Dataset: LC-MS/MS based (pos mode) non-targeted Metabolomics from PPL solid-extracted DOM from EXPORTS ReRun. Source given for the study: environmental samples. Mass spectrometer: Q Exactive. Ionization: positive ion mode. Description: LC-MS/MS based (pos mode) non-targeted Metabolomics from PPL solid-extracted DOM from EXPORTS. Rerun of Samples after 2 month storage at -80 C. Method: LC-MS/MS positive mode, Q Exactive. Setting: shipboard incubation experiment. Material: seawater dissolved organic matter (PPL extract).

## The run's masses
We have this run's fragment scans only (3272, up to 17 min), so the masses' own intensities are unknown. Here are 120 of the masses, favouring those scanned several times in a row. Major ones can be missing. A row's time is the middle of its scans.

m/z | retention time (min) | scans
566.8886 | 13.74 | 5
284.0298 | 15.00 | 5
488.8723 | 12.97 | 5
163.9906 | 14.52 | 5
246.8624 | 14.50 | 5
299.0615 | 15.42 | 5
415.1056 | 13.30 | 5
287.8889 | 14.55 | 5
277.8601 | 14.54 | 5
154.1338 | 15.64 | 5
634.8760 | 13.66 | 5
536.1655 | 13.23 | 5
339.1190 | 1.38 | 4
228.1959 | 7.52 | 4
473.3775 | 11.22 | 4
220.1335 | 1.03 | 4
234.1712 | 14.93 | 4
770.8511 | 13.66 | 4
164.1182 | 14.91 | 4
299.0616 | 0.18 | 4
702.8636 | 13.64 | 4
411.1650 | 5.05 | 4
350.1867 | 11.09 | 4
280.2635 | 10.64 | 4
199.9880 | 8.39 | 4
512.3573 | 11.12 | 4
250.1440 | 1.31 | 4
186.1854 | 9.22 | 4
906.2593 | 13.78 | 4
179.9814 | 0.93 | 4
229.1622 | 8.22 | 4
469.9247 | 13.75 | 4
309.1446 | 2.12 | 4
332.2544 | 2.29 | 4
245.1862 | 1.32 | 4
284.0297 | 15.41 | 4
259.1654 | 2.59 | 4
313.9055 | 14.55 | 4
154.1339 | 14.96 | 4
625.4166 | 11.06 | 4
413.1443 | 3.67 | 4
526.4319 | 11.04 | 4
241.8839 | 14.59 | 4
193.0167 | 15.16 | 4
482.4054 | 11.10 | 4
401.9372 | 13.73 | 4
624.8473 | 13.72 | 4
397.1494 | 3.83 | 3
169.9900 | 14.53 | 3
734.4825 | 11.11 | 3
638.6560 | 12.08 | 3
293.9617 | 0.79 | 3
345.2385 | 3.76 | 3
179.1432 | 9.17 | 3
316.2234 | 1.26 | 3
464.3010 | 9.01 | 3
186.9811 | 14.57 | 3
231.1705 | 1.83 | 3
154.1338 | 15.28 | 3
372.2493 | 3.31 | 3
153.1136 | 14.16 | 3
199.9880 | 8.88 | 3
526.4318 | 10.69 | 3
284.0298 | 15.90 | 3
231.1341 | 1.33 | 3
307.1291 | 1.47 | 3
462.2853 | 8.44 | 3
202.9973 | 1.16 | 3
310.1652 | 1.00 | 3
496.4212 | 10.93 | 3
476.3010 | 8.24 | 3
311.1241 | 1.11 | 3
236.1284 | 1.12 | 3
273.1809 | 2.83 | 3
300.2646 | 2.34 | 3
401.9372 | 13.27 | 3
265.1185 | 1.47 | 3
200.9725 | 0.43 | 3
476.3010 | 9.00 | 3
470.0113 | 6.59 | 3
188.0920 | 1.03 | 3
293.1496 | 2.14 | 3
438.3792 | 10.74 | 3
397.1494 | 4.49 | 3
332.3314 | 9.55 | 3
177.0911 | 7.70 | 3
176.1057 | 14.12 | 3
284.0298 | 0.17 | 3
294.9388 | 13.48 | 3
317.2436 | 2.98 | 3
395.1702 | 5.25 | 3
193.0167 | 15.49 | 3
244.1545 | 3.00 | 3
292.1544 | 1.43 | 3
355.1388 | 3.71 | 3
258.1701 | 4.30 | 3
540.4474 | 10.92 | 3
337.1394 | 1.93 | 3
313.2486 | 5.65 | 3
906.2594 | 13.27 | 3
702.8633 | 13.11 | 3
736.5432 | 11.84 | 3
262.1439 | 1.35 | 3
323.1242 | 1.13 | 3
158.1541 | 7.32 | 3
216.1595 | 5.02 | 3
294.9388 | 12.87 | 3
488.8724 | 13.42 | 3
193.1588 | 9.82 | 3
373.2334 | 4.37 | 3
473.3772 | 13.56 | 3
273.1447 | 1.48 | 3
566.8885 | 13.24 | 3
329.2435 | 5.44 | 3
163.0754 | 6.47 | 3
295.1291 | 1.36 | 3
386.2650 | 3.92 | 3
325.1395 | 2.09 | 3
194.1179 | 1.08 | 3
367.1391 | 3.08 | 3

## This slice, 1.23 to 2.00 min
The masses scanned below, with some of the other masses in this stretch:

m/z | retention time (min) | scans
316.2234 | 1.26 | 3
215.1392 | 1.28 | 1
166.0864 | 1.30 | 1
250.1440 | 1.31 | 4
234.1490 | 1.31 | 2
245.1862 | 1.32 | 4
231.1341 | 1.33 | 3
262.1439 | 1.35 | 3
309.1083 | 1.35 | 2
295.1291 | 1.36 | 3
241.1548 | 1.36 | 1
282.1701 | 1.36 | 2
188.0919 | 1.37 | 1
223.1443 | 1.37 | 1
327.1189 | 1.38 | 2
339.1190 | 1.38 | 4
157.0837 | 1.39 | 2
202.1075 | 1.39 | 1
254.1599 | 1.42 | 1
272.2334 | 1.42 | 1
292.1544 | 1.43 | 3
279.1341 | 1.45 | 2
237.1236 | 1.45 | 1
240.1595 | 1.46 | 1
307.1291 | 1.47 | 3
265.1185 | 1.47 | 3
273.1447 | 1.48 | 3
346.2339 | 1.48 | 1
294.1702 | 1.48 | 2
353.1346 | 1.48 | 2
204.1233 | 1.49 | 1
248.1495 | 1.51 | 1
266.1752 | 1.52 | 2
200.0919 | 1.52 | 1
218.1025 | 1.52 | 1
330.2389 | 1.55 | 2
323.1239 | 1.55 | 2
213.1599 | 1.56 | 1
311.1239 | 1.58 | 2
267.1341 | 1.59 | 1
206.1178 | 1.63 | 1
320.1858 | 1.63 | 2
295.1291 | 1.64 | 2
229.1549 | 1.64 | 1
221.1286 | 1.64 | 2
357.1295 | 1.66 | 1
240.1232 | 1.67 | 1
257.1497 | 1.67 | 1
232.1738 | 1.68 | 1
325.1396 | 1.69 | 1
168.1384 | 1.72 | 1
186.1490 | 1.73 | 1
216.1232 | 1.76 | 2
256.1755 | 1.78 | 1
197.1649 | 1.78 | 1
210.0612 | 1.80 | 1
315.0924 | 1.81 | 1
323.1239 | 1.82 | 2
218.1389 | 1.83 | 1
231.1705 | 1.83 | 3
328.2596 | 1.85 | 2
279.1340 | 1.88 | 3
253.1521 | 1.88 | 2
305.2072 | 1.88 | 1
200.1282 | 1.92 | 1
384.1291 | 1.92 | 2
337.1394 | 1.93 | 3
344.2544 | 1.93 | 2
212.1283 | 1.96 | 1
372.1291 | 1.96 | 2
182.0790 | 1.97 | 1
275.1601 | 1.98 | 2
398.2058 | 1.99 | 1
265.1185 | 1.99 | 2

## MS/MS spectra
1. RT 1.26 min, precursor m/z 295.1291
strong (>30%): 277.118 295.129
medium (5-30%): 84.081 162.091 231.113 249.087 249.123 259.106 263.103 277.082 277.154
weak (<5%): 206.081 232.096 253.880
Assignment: Likely formula C14H18N2O5 ([M+H]+, ion C14H19N2O5+). (p = 0.74).
Assigned peaks:
- m/z 84.081 C5H10N+
- m/z 162.091 C10H12NO+ loss of C4H7NO4
- m/z 206.081 C11H12NO3+ loss of C3H7NO2
- m/z 231.113 C13H15N2O2+ loss of CH2O2 + H2O
- m/z 249.087 C12H13N2O4+ loss of C2H6O
- m/z 263.103 C13H15N2O4+ loss of CH4O
- m/z 277.118 C14H17N2O4+ loss of H2O
- m/z 295.129 C14H19N2O5+ (precursor)

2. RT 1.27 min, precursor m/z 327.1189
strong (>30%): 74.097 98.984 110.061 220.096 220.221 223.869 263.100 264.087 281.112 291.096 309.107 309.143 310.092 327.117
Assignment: Tentative composition C14H19N2O7+. A better scan would help confirm this.

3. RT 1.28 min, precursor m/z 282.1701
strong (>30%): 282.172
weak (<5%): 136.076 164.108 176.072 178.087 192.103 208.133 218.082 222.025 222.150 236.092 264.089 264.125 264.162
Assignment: The ion is C15H24NO4+.

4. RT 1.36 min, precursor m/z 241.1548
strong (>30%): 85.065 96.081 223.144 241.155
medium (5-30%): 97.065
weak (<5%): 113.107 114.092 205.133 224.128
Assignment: The ion is C12H21N2O3+. (p = 1.00).
Assigned peaks:
- m/z 85.065 C5H9O+ loss of C7H12N2O2
- m/z 96.081 C6H10N+ loss of C6H11NO3
- m/z 97.065 C6H9O+ loss of C6H12N2O2
- m/z 223.144 C12H19N2O2+ loss of H2O
- m/z 241.155 C12H21N2O3+ (precursor)

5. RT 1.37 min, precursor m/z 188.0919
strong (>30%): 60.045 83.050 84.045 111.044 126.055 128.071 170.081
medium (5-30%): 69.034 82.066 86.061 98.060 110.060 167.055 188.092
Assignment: The ion is C8H14NO4+. (p = 1.00). Likely class: Organooxygen compounds.
Assigned peaks:
- m/z 60.045 C2H6NO+ loss of C6H8O3
- m/z 69.034 C4H5O+ loss of C4H9NO3
- m/z 82.066 C5H8N+ loss of C3H6O4
- m/z 83.050 C5H7O+ loss of C3H7NO3
- m/z 84.045 C4H6NO+ loss of C4H8O3
- m/z 86.061 C4H8NO+ loss of C4H6O3
- m/z 98.060 C5H8NO+ loss of C3H6O3
- m/z 110.060 C6H8NO+ loss of C2H6O3
- m/z 111.044 C6H7O2+ loss of C2H7NO2
- m/z 126.055 C6H8NO2+ loss of C2H6O2
- m/z 128.071 C6H10NO2+ loss of C2H4O2
- m/z 170.081 C8H12NO3+ loss of H2O
- m/z 188.092 C8H14NO4+ (precursor)

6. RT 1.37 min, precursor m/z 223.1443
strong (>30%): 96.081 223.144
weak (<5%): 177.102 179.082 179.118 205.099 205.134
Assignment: The ion is C12H19N2O2+. (p = 0.99).
Assigned peaks:
- m/z 96.081 C6H10N+ loss of C6H9NO2
- m/z 205.134 C12H17N2O+ loss of H2O
- m/z 223.144 C12H19N2O2+ (precursor)

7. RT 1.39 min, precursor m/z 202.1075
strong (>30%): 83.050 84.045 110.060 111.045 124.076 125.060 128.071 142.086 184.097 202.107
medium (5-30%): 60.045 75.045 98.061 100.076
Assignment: The ion is C9H16NO4+. (p = 1.00).
Assigned peaks:
- m/z 60.045 C2H6NO+ loss of C7H10O3
- m/z 75.045 C3H7O2+ loss of C6H9NO2
- m/z 83.050 C5H7O+ loss of C4H9NO3
- m/z 84.045 C4H6NO+ loss of C5H10O3
- m/z 98.061 C5H8NO+ loss of C4H8O3
- m/z 100.076 C5H10NO+ loss of C4H6O3
- m/z 110.060 C6H8NO+ loss of C3H8O3
- m/z 111.045 C6H7O2+ loss of C3H9NO2
- m/z 124.076 C7H10NO+ loss of C2H6O3
- m/z 125.060 C7H9O2+ loss of C2H7NO2
- m/z 128.071 C6H10NO2+ loss of C3H6O2
- m/z 142.086 C7H12NO2+ loss of C2H4O2
- m/z 184.097 C9H14NO3+ loss of H2O
- m/z 202.107 C9H16NO4+ (precursor)

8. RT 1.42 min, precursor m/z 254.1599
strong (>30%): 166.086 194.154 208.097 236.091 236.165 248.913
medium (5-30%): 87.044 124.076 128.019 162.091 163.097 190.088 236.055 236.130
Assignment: Tentative composition C10H24NO6+. The call may need more than this one scan.

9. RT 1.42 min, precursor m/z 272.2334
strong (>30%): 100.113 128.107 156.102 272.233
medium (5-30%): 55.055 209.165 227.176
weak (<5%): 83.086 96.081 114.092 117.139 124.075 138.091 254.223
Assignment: Likely formula C14H29N3O2 ([M+H]+, ion C14H30N3O2+). (p = 0.73).
Assigned peaks:
- m/z 55.055 C4H7+
- m/z 100.113 C6H14N+ loss of C8H16N2O2
- m/z 114.092 C6H12NO+ loss of C8H18N2O
- m/z 117.139 C6H17N2+ loss of C8H13NO2
- m/z 128.107 C7H14NO+ loss of C7H16N2O
- m/z 156.102 C8H14NO2+ loss of C6H16N2
- m/z 209.165 C12H21N2O+
- m/z 227.176 C12H23N2O2+ loss of C2H7N
- m/z 272.233 C14H30N3O2+ (precursor)

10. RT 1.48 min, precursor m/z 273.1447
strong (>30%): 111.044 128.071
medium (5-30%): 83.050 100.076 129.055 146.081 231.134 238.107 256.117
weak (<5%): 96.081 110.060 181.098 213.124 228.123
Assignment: The ion is C12H21N2O5+. (p = 0.99).
Assigned peaks:
- m/z 83.050 C5H7O+ loss of C7H14N2O4
- m/z 100.076 C5H10NO+ loss of C7H11NO4
- m/z 110.060 C6H8NO+ loss of C6H13NO4
- m/z 111.044 C6H7O2+ loss of C6H14N2O3
- m/z 128.071 C6H10NO2+ loss of C6H11NO3
- m/z 129.055 C6H9O3+ loss of C6H12N2O2
- m/z 146.081 C6H12NO3+ loss of C6H9NO2
- m/z 181.098 C9H13N2O2+ loss of C3H8O3
- m/z 228.123 C11H18NO4+ loss of CH3NO
- m/z 231.134 C10H19N2O4+ loss of C2H2O
- m/z 238.107 C12H16NO4+ loss of H2O + NH3

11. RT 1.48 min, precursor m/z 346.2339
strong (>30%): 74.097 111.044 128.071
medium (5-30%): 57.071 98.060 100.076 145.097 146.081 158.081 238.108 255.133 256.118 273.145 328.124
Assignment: Tentative composition C16H32N3O5+. Another ion of the same compound would help confirm this. (p = 0.72).
Assigned peaks:
- m/z 57.071 C4H9+
- m/z 74.097 C4H12N+
- m/z 98.060 C5H8NO+
- m/z 100.076 C5H10NO+
- m/z 111.044 C6H7O2+
- m/z 128.071 C6H10NO2+
- m/z 145.097 C6H13N2O2+
- m/z 146.081 C6H12NO3+
- m/z 158.081 C7H12NO3+ loss of C9H20N2O2
- m/z 273.145 C12H21N2O5+ loss of C4H11N

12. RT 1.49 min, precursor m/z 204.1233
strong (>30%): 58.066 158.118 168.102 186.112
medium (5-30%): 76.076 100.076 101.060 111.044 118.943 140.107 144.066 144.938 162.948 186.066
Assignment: The ion is C9H18NO4+. (p = 1.00).
Assigned peaks:
- m/z 58.066 C3H8N+ loss of C6H10O4
- m/z 76.076 C3H10NO+ loss of C6H8O3
- m/z 100.076 C5H10NO+ loss of C4H8O3
- m/z 101.060 C5H9O2+ loss of C4H9NO2
- m/z 111.044 C6H7O2+
- m/z 140.107 C8H14NO+ loss of CH2O2 + H2O
- m/z 144.066 C6H10NO3+ loss of C3H8O
- m/z 158.118 C8H16NO2+ loss of CH2O2
- m/z 168.102 C9H14NO2+ loss of 2 H2O
- m/z 186.112 C9H16NO3+ loss of H2O

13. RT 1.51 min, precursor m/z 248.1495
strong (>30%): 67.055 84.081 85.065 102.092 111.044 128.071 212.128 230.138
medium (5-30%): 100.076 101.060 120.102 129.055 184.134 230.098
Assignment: Likely formula C11H21NO5 ([M+H]+, ion C11H22NO5+). (p = 0.98).
Assigned peaks:
- m/z 67.055 C5H7+ loss of C6H15NO5
- m/z 84.081 C5H10N+ loss of C6H12O5
- m/z 85.065 C5H9O+ loss of C6H13NO4
- m/z 100.076 C5H10NO+ loss of C6H12O4
- m/z 101.060 C5H9O2+ loss of C6H13NO3
- m/z 102.092 C5H12NO+ loss of C6H10O4
- m/z 111.044 C6H7O2+
- m/z 120.102 C5H14NO2+ loss of C6H8O3
- m/z 128.071 C6H10NO2+ loss of C5H12O3
- m/z 129.055 C6H9O3+ loss of C5H13NO2
- m/z 184.134 C10H18NO2+ loss of CH2O2 + H2O
- m/z 212.128 C11H18NO3+ loss of 2 H2O

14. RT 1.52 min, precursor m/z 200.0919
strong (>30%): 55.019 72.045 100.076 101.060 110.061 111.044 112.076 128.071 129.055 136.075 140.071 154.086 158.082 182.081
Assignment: The ion is C9H14NO4+. (p = 1.00).
Assigned peaks:
- m/z 55.019 C3H3O+ loss of C6H11NO3
- m/z 72.045 C3H6NO+ loss of C6H8O3
- m/z 100.076 C5H10NO+ loss of C4H4O3
- m/z 101.060 C5H9O2+ loss of C4H5NO2
- m/z 110.061 C6H8NO+ loss of C3H6O3
- m/z 111.044 C6H7O2+ loss of C3H7NO2
- m/z 112.076 C6H10NO+ loss of C3H4O3
- m/z 128.071 C6H10NO2+ loss of C3H4O2
- m/z 129.055 C6H9O3+ loss of C3H5NO
- m/z 136.075 C8H10NO+ loss of CH2O2 + H2O
- m/z 140.071 C7H10NO2+ loss of C2H4O2
- m/z 154.086 C8H12NO2+ loss of CH2O2
- m/z 158.082 C7H12NO3+ loss of C2H2O
- m/z 182.081 C9H12NO3+ loss of H2O

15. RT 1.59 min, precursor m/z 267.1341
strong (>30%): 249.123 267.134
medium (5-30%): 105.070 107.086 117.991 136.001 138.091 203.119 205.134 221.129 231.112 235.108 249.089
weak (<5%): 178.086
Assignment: The ion is C13H19N2O4+. (p = 0.95).
Assigned peaks:
- m/z 105.070 C8H9+ loss of C5H10N2O4
- m/z 107.086 C8H11+ loss of C5H8N2O4
- m/z 138.091 C8H12NO+ loss of C5H7NO3
- m/z 203.119 C12H15N2O+ loss of CH2O2 + H2O
- m/z 205.134 C12H17N2O+ loss of CH2O3
- m/z 221.129 C12H17N2O2+ loss of CH2O2
- m/z 235.108 C12H15N2O3+ loss of CH4O
- m/z 249.123 C13H17N2O3+ loss of H2O
- m/z 267.134 C13H19N2O4+ (precursor)

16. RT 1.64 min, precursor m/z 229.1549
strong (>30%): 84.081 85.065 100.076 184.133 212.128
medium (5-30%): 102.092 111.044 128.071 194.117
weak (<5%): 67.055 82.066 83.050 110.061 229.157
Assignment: The ion is C11H21N2O3+. (p = 1.00).
Assigned peaks:
- m/z 84.081 C5H10N+ loss of C6H11NO3
- m/z 85.065 C5H9O+ loss of C6H12N2O2
- m/z 100.076 C5H10NO+ loss of C6H11NO2
- m/z 102.092 C5H12NO+ loss of C6H9NO2
- m/z 111.044 C6H7O2+ loss of C5H14N2O
- m/z 128.071 C6H10NO2+ loss of C5H11NO
- m/z 184.133 C10H18NO2+ loss of CH3NO
- m/z 194.117 C11H16NO2+ loss of H2O + NH3
- m/z 212.128 C11H18NO3+ loss of NH3
- m/z 229.157 C11H21N2O3+ (precursor)

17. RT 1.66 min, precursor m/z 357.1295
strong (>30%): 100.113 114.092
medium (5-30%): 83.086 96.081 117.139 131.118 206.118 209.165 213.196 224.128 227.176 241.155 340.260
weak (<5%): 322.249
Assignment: Tentative composition C15H21N2O8+. Another ion of the same compound would help confirm this. (p = 0.75).
Assigned peaks:
- m/z 83.086 C6H11+
- m/z 96.081 C6H10N+
- m/z 100.113 C6H14N+
- m/z 114.092 C6H12NO+
- m/z 131.118 C6H15N2O+
- m/z 206.118 C12H16NO2+ loss of C3H5NO6
- m/z 224.128 C12H18NO3+ loss of C3H3NO5
- m/z 241.155 C12H21N2O3+ loss of C3O5

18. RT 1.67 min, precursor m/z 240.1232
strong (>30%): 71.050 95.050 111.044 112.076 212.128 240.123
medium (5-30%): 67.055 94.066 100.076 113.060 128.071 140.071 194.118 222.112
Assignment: The ion is C12H18NO4+. (p = 1.00).
Assigned peaks:
- m/z 67.055 C5H7+ loss of C7H11NO4
- m/z 71.050 C4H7O+ loss of C8H11NO3
- m/z 94.066 C6H8N+ loss of C6H10O4
- m/z 95.050 C6H7O+ loss of C6H11NO3
- m/z 100.076 C5H10NO+ loss of C7H8O3
- m/z 111.044 C6H7O2+ loss of C6H11NO2
- m/z 112.076 C6H10NO+ loss of C6H8O3
- m/z 113.060 C6H9O2+ loss of C6H9NO2
- m/z 128.071 C6H10NO2+ loss of C6H8O2
- m/z 140.071 C7H10NO2+ loss of C5H8O2
- m/z 194.118 C11H16NO2+ loss of CH2O2
- m/z 212.128 C11H18NO3+ loss of CO
- m/z 222.112 C12H16NO3+ loss of H2O
- m/z 240.123 C12H18NO4+ (precursor)

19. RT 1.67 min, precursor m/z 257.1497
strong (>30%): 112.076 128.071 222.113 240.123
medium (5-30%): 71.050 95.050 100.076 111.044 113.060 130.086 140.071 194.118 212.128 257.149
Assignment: The ion is C12H21N2O4+. (p = 0.99).
Assigned peaks:
- m/z 71.050 C4H7O+ loss of C8H14N2O3
- m/z 95.050 C6H7O+ loss of C6H14N2O3
- m/z 100.076 C5H10NO+ loss of C7H11NO3
- m/z 111.044 C6H7O2+ loss of C6H14N2O2
- m/z 112.076 C6H10NO+ loss of C6H11NO3
- m/z 113.060 C6H9O2+ loss of C6H12N2O2
- m/z 128.071 C6H10NO2+ loss of C6H11NO2
- m/z 130.086 C6H12NO2+ loss of C6H9NO2
- m/z 140.071 C7H10NO2+ loss of C5H11NO2
- m/z 194.118 C11H16NO2+ loss of CH5NO2
- m/z 212.128 C11H18NO3+ loss of CH3NO
- m/z 222.113 C12H16NO3+ loss of H2O + NH3
- m/z 240.123 C12H18NO4+ loss of NH3
- m/z 257.149 C12H21N2O4+ (precursor)

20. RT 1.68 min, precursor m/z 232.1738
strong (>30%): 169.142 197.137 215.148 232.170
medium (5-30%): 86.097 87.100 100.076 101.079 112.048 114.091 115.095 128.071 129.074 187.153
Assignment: The ion is C11H23N2O3+. What was isolated is the M+1 isotope of that ion.

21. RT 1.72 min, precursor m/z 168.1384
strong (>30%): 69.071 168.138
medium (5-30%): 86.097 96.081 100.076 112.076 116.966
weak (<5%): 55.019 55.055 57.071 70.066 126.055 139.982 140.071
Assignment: The ion is C10H18NO+. (p = 1.00).
Assigned peaks:
- m/z 55.019 C3H3O+ loss of C7H15N
- m/z 55.055 C4H7+ loss of C6H11NO
- m/z 57.071 C4H9+ loss of C6H9NO
- m/z 69.071 C5H9+ loss of C5H9NO
- m/z 70.066 C4H8N+ loss of C6H10O
- m/z 86.097 C5H12N+ loss of C5H6O
- m/z 96.081 C6H10N+ loss of C4H8O
- m/z 100.076 C5H10NO+ loss of C5H8
- m/z 112.076 C6H10NO+ loss of C4H8
- m/z 168.138 C10H18NO+ (precursor)

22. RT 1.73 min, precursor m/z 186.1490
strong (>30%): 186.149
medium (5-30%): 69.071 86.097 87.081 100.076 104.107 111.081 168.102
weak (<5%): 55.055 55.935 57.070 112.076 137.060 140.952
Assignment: The ion is C10H20NO2+. Possibly formed in the source. (p = 1.00).
Assigned peaks:
- m/z 55.055 C4H7+ loss of C6H13NO2
- m/z 57.070 C4H9+ loss of C6H11NO2
- m/z 69.071 C5H9+ loss of C5H11NO2
- m/z 86.097 C5H12N+ loss of C5H8O2
- m/z 87.081 C5H11O+ loss of C5H9NO
- m/z 100.076 C5H10NO+ loss of C5H10O
- m/z 104.107 C5H14NO+ loss of C5H6O
- m/z 111.081 C7H11O+ loss of C3H9NO
- m/z 112.076 C6H10NO+ loss of C4H10O
- m/z 186.149 C10H20NO2+ (precursor)

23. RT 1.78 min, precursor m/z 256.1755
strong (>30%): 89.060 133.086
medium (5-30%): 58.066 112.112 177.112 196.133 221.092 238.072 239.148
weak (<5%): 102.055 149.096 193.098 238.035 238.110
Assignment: The ion is C10H26NO6+. (p = 1.00). Likely class: Organooxygen compounds.
Assigned peaks:
- m/z 89.060 C4H9O2+
- m/z 133.086 C6H13O3+
- m/z 177.112 C8H17O4+

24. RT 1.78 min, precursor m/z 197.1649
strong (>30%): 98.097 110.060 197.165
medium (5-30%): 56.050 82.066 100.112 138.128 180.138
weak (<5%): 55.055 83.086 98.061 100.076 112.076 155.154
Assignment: The ion is C11H21N2O+. (p = 0.99).
Assigned peaks:
- m/z 55.055 C4H7+ loss of C7H14N2O
- m/z 56.050 C3H6N+ loss of C8H15NO
- m/z 82.066 C5H8N+ loss of C6H13NO
- m/z 98.061 C5H8NO+ loss of C6H13N
- m/z 98.097 C6H12N+ loss of C5H9NO
- m/z 100.112 C6H14N+ loss of C5H7NO
- m/z 110.060 C6H8NO+ loss of C5H13N
- m/z 138.128 C9H16N+ loss of C2H5NO
- m/z 180.138 C11H18NO+ loss of NH3
- m/z 197.165 C11H21N2O+ (precursor)

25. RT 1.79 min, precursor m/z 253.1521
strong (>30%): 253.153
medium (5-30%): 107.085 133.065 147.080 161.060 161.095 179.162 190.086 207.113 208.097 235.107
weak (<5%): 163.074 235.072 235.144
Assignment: The ion is C11H22N2NaO3+. Another ion of the same compound would help confirm this.

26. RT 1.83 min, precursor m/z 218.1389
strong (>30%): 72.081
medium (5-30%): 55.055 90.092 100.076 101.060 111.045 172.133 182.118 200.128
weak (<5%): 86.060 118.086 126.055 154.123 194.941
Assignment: The ion is C10H20NO4+. (p = 1.00).
Assigned peaks:
- m/z 55.055 C4H7+ loss of C6H13NO4
- m/z 72.081 C4H10N+ loss of C6H10O4
- m/z 90.092 C4H12NO+ loss of C6H8O3
- m/z 100.076 C5H10NO+ loss of C5H10O3
- m/z 101.060 C5H9O2+ loss of C5H11NO2
- m/z 111.045 C6H7O2+
- m/z 154.123 C9H16NO+ loss of CH2O2 + H2O
- m/z 172.133 C9H18NO2+ loss of CH2O2
- m/z 182.118 C10H16NO2+ loss of 2 H2O
- m/z 200.128 C10H18NO3+ loss of H2O

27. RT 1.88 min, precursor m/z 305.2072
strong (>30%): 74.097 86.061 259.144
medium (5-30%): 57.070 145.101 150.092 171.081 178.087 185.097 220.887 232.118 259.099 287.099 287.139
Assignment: Fragments with one fitting formula: 86.061 C4H8NO+, 74.097 C4H12N+, 57.070 C4H9+. Formula: undetermined. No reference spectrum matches.

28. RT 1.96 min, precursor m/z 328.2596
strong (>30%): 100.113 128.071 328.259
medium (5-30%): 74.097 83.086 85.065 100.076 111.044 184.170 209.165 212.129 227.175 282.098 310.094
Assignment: Likely formula C17H33N3O3 ([M+H]+, ion C17H34N3O3+). (p = 0.90).
Assigned peaks:
- m/z 74.097 C4H12N+
- m/z 83.086 C6H11+
- m/z 85.065 C5H9O+
- m/z 100.076 C5H10NO+
- m/z 100.113 C6H14N+
- m/z 111.044 C6H7O2+
- m/z 128.071 C6H10NO2+
- m/z 184.170 C11H22NO+ loss of C6H12N2O2
- m/z 209.165 C12H21N2O+ loss of C5H13NO2
- m/z 212.129 C11H18NO3+ loss of C6H16N2
- m/z 328.259 C17H34N3O3+ (precursor)

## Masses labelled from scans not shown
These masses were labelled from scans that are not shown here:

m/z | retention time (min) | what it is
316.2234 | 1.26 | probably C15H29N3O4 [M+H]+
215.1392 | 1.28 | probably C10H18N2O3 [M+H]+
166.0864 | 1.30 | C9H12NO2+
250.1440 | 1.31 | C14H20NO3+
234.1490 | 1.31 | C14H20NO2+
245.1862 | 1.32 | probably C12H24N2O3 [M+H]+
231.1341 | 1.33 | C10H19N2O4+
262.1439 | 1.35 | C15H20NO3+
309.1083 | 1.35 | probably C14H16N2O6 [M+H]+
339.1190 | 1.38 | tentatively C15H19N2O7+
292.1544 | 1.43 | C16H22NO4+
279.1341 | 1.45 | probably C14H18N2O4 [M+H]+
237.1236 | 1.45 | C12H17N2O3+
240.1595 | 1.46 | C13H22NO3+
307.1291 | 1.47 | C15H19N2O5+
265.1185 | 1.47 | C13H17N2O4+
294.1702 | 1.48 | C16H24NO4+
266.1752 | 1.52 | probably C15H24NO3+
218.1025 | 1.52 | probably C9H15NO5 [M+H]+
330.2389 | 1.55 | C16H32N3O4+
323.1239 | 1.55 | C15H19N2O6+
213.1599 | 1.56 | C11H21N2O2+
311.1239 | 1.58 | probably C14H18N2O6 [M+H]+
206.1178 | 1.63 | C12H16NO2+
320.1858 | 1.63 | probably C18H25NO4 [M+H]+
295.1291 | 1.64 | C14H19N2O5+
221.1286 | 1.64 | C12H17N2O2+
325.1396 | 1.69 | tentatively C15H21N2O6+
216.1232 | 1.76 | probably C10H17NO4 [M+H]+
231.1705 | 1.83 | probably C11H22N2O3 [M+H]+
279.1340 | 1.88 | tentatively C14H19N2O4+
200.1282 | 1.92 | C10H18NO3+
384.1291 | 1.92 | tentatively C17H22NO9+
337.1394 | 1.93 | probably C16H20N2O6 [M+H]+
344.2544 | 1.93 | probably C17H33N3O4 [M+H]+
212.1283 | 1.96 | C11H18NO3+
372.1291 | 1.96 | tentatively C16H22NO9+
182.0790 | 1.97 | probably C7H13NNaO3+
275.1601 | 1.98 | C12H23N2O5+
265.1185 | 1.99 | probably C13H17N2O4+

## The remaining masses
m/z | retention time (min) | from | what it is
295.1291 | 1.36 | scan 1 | probably C14H18N2O5 [M+H]+
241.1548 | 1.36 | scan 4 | C12H21N2O3+
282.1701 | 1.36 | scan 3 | probably C15H24NO4+
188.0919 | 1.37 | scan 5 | C8H14NO4+
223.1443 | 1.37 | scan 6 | C12H19N2O2+
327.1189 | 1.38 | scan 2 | tentatively C14H19N2O7+
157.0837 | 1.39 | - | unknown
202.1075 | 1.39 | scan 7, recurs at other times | C9H16NO4+ (perhaps background, or a peak's tail)
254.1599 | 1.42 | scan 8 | tentatively C10H24NO6+
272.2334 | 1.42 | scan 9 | probably C14H29N3O2 [M+H]+
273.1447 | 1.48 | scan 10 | C12H21N2O5+
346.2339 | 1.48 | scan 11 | tentatively C16H32N3O5+
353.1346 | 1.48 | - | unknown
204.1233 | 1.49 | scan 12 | C9H18NO4+
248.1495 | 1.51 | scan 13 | probably C11H21NO5 [M+H]+
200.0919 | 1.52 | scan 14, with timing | probably [M+H-H2O]+ of the molecule that gives 218.1025 (C9H15NO5)
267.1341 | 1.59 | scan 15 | C13H19N2O4+
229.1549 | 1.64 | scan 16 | C11H21N2O3+
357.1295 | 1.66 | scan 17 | tentatively C15H21N2O8+
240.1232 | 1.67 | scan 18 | C12H18NO4+
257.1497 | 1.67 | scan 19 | C12H21N2O4+
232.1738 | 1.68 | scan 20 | perhaps an isotope peak of C11H23N2O3+
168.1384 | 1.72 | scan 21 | C10H18NO+
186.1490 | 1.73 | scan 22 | C10H20NO2+
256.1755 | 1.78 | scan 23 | C10H26NO6+
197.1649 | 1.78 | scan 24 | C11H21N2O+
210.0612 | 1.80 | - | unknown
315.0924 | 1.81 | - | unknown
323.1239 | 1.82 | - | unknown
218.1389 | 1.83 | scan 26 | C10H20NO4+
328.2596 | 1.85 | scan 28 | probably C17H33N3O3 [M+H]+
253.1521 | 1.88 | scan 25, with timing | probably [M+Na]+ of the molecule that gives 231.1705 (C11H22N2O3)
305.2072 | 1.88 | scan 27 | unknown
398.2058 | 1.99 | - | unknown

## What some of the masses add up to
- At 1.52 min, 2 masses probably come from one molecule, C9H15NO5: 218.1025 [M+H]+ and 200.0919 [M+H-H2O]+.
- At 1.83 min, 2 masses probably come from one molecule, C11H22N2O3: 231.1705 [M+H]+ and 253.1521 [M+Na]+.